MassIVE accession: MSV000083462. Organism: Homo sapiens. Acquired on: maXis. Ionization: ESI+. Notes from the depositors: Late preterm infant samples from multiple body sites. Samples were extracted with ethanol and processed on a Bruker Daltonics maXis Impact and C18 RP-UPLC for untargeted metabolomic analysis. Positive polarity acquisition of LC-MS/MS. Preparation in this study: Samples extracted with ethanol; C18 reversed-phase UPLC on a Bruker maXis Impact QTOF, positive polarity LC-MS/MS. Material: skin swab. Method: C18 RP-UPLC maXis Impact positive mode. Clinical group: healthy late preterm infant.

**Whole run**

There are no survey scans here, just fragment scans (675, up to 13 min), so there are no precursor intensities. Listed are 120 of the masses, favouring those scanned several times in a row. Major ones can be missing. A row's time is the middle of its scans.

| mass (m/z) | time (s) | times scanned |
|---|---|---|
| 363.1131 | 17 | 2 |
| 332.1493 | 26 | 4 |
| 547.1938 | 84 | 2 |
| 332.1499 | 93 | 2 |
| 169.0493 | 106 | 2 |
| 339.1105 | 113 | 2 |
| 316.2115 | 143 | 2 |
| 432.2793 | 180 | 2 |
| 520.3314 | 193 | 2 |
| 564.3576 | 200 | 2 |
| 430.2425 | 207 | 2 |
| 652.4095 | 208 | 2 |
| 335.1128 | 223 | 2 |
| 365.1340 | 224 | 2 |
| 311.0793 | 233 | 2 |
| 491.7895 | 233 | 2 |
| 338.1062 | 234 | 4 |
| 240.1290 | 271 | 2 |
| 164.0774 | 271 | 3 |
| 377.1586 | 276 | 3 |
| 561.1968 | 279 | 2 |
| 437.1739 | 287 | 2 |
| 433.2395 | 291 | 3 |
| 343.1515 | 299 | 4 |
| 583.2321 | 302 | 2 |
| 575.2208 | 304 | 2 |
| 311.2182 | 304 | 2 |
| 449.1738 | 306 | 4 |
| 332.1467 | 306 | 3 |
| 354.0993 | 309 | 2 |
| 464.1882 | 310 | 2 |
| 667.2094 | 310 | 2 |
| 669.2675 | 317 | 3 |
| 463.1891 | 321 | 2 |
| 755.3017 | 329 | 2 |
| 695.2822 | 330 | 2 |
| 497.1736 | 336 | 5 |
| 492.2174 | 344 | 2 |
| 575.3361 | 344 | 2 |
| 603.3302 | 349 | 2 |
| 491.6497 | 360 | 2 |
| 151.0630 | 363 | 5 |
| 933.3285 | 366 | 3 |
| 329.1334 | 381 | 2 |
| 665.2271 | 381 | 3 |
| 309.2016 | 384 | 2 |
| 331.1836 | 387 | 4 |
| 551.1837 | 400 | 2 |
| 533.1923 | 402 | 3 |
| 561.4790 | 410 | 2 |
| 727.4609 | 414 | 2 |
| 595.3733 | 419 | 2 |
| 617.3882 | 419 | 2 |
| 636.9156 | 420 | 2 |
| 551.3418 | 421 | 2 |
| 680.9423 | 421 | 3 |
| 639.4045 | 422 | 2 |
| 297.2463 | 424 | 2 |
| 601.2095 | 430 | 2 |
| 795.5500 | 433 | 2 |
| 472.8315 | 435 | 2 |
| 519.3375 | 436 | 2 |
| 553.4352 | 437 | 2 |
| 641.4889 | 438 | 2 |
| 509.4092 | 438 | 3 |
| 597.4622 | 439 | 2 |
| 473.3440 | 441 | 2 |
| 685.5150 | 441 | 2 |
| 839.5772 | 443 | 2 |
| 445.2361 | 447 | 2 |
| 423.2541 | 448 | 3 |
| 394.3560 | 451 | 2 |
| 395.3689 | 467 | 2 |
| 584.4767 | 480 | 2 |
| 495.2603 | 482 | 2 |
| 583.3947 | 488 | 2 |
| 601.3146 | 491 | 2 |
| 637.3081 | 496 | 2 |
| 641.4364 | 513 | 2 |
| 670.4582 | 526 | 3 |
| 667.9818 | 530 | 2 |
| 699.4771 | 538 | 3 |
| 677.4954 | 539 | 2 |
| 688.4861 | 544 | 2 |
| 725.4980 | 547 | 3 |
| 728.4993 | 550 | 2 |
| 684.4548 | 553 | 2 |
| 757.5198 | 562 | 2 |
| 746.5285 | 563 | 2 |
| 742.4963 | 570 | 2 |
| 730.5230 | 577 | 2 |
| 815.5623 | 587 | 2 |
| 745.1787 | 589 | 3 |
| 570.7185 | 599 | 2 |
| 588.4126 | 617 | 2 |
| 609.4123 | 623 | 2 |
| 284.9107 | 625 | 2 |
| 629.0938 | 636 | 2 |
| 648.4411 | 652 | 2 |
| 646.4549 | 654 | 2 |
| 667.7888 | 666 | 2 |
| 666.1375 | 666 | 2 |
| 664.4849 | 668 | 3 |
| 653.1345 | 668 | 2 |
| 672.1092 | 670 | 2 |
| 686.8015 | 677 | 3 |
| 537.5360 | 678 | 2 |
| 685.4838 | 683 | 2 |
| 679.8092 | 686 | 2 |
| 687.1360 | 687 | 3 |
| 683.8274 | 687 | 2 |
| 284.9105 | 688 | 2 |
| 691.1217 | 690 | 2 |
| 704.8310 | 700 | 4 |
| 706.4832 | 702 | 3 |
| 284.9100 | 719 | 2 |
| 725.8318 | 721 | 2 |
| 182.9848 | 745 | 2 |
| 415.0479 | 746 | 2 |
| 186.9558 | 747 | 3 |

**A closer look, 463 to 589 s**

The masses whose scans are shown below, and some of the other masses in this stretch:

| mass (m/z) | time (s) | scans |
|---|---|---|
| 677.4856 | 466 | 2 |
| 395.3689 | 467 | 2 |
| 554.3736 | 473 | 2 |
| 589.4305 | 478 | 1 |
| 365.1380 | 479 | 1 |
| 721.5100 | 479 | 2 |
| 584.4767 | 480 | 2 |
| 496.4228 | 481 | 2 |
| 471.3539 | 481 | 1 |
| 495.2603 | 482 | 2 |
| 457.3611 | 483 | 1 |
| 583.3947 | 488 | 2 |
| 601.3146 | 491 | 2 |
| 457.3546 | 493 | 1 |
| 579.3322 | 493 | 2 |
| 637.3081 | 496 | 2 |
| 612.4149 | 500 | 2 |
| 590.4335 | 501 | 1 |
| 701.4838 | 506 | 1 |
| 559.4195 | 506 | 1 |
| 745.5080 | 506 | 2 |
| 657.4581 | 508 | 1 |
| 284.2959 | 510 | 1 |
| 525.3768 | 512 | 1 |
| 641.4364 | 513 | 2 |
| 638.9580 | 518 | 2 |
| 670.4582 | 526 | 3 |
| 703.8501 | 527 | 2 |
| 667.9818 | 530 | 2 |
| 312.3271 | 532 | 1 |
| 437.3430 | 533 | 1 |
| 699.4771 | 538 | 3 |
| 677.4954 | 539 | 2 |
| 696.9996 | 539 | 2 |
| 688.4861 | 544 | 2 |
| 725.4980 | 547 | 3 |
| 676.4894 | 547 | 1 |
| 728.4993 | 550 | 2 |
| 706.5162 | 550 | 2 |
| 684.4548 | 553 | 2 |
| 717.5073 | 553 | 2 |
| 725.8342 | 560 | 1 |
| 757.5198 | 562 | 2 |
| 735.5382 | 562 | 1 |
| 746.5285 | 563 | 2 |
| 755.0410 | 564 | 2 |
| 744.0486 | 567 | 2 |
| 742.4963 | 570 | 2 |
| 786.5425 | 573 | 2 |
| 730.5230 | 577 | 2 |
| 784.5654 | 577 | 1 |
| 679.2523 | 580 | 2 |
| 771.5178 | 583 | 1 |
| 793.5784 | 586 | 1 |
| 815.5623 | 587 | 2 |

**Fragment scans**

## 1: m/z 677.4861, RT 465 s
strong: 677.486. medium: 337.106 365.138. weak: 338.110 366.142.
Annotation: Tentative composition C34H70NaO11+. Another ion of the same compound would help confirm this.

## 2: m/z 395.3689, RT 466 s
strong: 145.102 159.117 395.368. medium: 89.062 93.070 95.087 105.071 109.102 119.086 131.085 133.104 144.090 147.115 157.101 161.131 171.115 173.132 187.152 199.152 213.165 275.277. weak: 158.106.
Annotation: Ion C29H47+, likely [M+H-2H2O]+ of C29H50O2; structure open. (p = 0.86). Likely class: Steroids and steroid derivatives.
Peak assignments: 93.070 = C7H9+; 95.087 = C7H11+; 105.071 = C8H9+; 109.102 = C8H13+; 119.086 = C9H11+; 131.085 = C10H11+; 145.102 = C11H13+; 147.115 = C11H15+; 157.101 = C12H13+; 159.117 = C12H15+; 161.131 = C12H17+; 171.115 = C13H15+; 173.132 = C13H17+; 213.165 = C16H21+; 275.277 = C20H35+; 395.368 = C29H47+ precursor

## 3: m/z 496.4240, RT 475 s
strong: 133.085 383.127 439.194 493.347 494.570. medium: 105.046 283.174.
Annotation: Tentative composition C26H58NO7+. This scan alone may not settle the call.

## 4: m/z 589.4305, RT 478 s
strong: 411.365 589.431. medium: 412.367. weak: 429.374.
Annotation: [M+Na]+ of C30H62O9; a weak lead is CCCCCCCCCCCCCCOCCOCCOCCOCCOCCOCCOCCOCCO or something close to it. Another ion of the same compound would help confirm this. (p = 0.52)

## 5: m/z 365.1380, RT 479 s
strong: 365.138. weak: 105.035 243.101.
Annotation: Ion C20H22NaO5+, likely [M+Na]+ of C20H22O5; structure open. (p = 0.88). Likely class: Benzene and substituted derivatives. This scan alone may not settle the call.
Possible structures for C20H22O5 [M+Na]+ (probability): Di(propylene glycol) dibenzoate, CC(COCC(C)OC(=O)c1ccccc1)OC(=O)c1ccccc1 (18%); 2-(2-benzoyloxypropoxy)propyl benzoate, CC(COC(=O)c1ccccc1)OCC(C)OC(=O)c1ccccc1 (14%); 1-(1-benzoyloxypropoxy)propyl benzoate, CCC(OC(=O)c1ccccc1)OC(CC)OC(=O)c1ccccc1 (6%); 3-(3-benzoyloxypropoxy)propyl benzoate, O=C(OCCCOCCCOC(=O)c1ccccc1)c1ccccc1 (3%); not listed (59%)
Peak assignments: 105.035 = C7H5O+; 365.138 = C20H22NaO5+ precursor

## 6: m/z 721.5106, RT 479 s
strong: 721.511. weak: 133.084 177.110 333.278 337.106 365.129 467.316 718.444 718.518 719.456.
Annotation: Tentative composition C36H74NaO12+. Another ion of the same compound would help confirm this.

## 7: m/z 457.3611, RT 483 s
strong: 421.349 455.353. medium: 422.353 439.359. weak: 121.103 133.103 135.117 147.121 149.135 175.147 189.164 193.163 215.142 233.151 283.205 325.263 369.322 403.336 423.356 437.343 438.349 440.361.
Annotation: Tentative composition C30H47O3+. What was isolated is the M+2 isotope of that ion. (p = 0.72)

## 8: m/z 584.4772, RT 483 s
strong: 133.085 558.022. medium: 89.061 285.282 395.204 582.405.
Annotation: Comes out with scan 4, and the two masses fit one molecule, C30H62O9, as [M+Na]+ there and [M+NH4]+ here. [M+NH4]+ of C30H62O9; a weak lead is CCCCCCCCCCCCCCOCCOCCOCCOCCOCCOCCOCCOCCO or something close to it. This scan alone may not settle the call. (p = 0.53).
Peak assignments: 89.061 = C4H9O2+; 133.085 = C6H13O3+; 285.282 = C18H37O2+

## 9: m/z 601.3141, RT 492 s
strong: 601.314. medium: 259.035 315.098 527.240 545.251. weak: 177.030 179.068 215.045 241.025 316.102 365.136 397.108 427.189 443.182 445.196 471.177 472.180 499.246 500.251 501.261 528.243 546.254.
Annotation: Ion C28H51NaO10P+, likely [M+Na]+ of C28H51O10P; structure open. This scan alone may not settle the call. (p = 0.78).
Peak assignments: 179.068 = C8H12NaO3+; 443.182 = C19H33NaO8P+; 471.177 = C20H33NaO9P+; 527.240 = C24H41NaO9P+; 545.251 = C24H43NaO10P+; 601.314 = C28H51NaO10P+ precursor

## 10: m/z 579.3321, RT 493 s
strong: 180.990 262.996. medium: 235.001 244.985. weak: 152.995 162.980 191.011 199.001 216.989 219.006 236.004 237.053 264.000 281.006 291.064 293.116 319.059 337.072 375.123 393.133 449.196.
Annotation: Elutes with scan 9, and together they fit one molecule, C28H51O10P, as [M+Na]+ there and [M+H]+ here. That would make the ion C28H52O10P+.
Possible structures for C28H51O10P [M+H]+ (probability): CCCCOC(=O)CC(C(=O)OCCCC)P(=O)(OCCCC)C(CC(=O)OCCCC)C(=O)OCCCC (in silico) (13%); not listed (87%)
Peak assignments: 152.995 = C3H6O5P+; 162.980 = C4H4O5P+; 180.990 = C4H6O6P+; 216.989 = C7H6O6P+; 244.985 = C8H6O7P+; 337.072 = C12H18O9P+; 393.133 = C16H26O9P+; 449.196 = C20H34O9P+

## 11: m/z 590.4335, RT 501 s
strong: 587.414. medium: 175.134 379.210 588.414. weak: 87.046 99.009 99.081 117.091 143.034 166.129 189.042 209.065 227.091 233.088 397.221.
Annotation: Low-mass fragments fit 99.009 C4H3O3+, 87.046 C4H7O2+. No confident formula. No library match.

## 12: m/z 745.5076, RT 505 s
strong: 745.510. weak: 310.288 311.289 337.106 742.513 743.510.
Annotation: Ion formula C38H74NaO12+; adduct and structure open. Another ion of the same compound would help confirm this.

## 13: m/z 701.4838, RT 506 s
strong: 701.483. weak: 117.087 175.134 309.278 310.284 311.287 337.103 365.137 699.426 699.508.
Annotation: Tentative composition C36H70NaO11+. This scan alone may not settle the call.

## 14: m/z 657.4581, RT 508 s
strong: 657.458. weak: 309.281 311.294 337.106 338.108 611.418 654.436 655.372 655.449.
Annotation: Ion formula C34H66NaO10+; adduct and structure open. Another ion of the same compound would help confirm this.

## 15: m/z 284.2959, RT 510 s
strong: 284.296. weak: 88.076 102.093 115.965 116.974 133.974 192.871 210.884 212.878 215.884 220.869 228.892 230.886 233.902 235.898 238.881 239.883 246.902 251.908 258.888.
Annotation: Reads as inorganic or metal-containing ion. (p = 0.80)

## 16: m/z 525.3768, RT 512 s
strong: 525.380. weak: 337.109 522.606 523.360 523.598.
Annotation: Tentative composition C28H54NaO7+. This scan alone may not settle the call.

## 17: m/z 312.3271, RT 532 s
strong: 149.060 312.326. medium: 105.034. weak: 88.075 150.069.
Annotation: Ion formula C20H42NO+; adduct and structure open. This scan alone may not settle the call.

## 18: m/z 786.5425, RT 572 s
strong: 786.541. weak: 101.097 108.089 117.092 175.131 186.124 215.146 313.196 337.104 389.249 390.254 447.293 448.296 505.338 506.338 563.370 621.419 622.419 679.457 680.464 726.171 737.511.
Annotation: Probably PC O-36:6, C44H78NO7P, as [M+Na]+. Another ion of the same compound would help confirm this. (p = 0.73).
Peak assignments: 101.097 = C6H13O+; 117.092 = C6H13O2+; 186.124 = C11H17NNa+; 786.541 = C44H78NNaO7P+ precursor

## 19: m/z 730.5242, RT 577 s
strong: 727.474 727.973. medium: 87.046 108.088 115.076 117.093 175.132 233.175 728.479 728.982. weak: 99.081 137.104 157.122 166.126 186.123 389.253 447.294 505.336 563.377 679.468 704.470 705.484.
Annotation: Tentative composition C36H76NO13+. Much of the strong signal is not assigned to this ion.

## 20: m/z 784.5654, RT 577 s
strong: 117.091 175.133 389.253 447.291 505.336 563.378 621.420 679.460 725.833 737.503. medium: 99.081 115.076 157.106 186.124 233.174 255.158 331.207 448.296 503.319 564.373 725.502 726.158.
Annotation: Tentative composition C44H83NO6PS+. This scan alone may not settle the call.

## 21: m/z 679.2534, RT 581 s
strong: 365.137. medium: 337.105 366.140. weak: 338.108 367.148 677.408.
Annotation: Formula candidates: C33H43O15+, score 0.09. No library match.

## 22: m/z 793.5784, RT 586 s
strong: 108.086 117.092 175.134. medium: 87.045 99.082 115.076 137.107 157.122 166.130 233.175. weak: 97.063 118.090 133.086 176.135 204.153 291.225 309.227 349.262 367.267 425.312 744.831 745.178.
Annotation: Low-mass fragments fit 99.082 C6H11O+, 87.045 C4H7O2+. No confident formula. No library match.

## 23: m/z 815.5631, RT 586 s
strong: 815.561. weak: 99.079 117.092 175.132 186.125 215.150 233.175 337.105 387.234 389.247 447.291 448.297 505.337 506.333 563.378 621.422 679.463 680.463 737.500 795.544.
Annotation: Tentative composition C46H81NaO8P+. Another ion of the same compound would help confirm this. (p = 0.54).
Peak assignments: 117.092 = C6H13O2+; 175.132 = C9H19O3+; 233.175 = C12H25O4+; 505.337 = C28H51NaO4P+; 815.561 = C46H81NaO8P+ precursor

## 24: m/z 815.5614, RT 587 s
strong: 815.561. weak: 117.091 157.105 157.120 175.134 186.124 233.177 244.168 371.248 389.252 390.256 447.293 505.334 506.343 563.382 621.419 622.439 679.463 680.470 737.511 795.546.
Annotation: Tentative composition C46H81NaO8P+. Another ion of the same compound would help confirm this. (p = 0.68).
Peak assignments: 117.091 = C6H13O2+; 175.134 = C9H19O3+; 233.177 = C12H25O4+; 737.511 = C40H75NaO8P+; 815.561 = C46H81NaO8P+ precursor

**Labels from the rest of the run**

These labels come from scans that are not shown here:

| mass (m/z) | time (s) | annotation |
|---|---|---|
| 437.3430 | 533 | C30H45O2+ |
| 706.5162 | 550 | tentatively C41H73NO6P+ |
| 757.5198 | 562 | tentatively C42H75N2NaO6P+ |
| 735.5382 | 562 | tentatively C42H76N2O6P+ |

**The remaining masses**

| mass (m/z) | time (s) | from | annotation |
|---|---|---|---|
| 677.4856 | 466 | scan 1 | tentatively C34H70NaO11+ |
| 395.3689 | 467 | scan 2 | probably C29H50O2 [M+H-2H2O]+ |
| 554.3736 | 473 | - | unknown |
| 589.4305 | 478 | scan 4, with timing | probably [M+Na]+ of the molecule that gives 584.4767 (tentatively CCCCCCCCCCCCCCOCCOCCOCCOCCOCCOCCOCCOCCO or an isomer), usually a lab contaminant |
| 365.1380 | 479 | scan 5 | probably C20H22O5 [M+Na]+ |
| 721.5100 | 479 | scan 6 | tentatively C36H74NaO12+ |
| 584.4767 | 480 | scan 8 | tentatively CCCCCCCCCCCCCCOCCOCCOCCOCCOCCOCCOCCOCCO or an isomer, C30H62O9 [M+NH4]+, usually a lab contaminant |
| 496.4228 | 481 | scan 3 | tentatively C26H58NO7+ |
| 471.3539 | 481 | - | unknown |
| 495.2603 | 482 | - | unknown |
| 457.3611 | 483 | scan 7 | perhaps an isotope peak of C30H47O3+ |
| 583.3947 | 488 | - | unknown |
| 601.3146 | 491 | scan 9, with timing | probably [M+Na]+ of the molecule that gives 579.3322 (C28H51O10P) |
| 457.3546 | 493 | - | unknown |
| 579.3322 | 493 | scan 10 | probably C28H51O10P [M+H]+ |
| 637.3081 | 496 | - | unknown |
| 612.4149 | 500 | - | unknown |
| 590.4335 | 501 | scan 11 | unknown |
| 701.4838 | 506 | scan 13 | tentatively C36H70NaO11+ |
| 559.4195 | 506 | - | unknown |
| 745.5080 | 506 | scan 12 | probably C38H74NaO12+ |
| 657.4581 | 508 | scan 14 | probably C34H66NaO10+ |
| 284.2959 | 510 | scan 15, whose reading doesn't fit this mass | unknown |
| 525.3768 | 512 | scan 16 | tentatively C28H54NaO7+ |
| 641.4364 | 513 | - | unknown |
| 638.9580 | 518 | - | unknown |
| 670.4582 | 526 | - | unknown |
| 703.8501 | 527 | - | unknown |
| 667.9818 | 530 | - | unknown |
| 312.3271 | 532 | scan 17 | probably C20H42NO+ |
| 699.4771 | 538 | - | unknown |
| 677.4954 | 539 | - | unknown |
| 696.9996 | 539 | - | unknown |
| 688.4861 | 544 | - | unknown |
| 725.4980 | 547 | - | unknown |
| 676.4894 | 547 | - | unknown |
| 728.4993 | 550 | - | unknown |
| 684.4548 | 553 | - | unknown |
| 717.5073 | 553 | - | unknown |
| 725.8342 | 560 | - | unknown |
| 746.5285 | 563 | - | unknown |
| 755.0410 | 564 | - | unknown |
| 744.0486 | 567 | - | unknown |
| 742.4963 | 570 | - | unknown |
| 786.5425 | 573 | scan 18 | likely PC O-36:6, C44H78NO7P [M+Na]+ |
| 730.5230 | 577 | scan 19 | tentatively C36H76NO13+ (the spectrum may be mixed) |
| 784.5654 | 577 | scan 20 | tentatively C44H83NO6PS+ |
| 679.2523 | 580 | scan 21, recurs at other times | unknown (perhaps background, or a peak's tail) |
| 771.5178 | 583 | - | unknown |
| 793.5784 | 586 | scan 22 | unknown |
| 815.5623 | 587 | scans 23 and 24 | tentatively C46H81NaO8P+ |

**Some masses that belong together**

- At 480 s, 2 masses probably come from one molecule, tentatively CCCCCCCCCCCCCCOCCOCCOCCOCCOCCOCCOCCOCCO or an isomer (C30H62O9), usually a lab contaminant: 584.4767 [M+NH4]+ and 589.4305 [M+Na]+.
- At 493 s, 2 masses probably come from one molecule, C28H51O10P: 579.3322 [M+H]+ and 601.3146 [M+Na]+.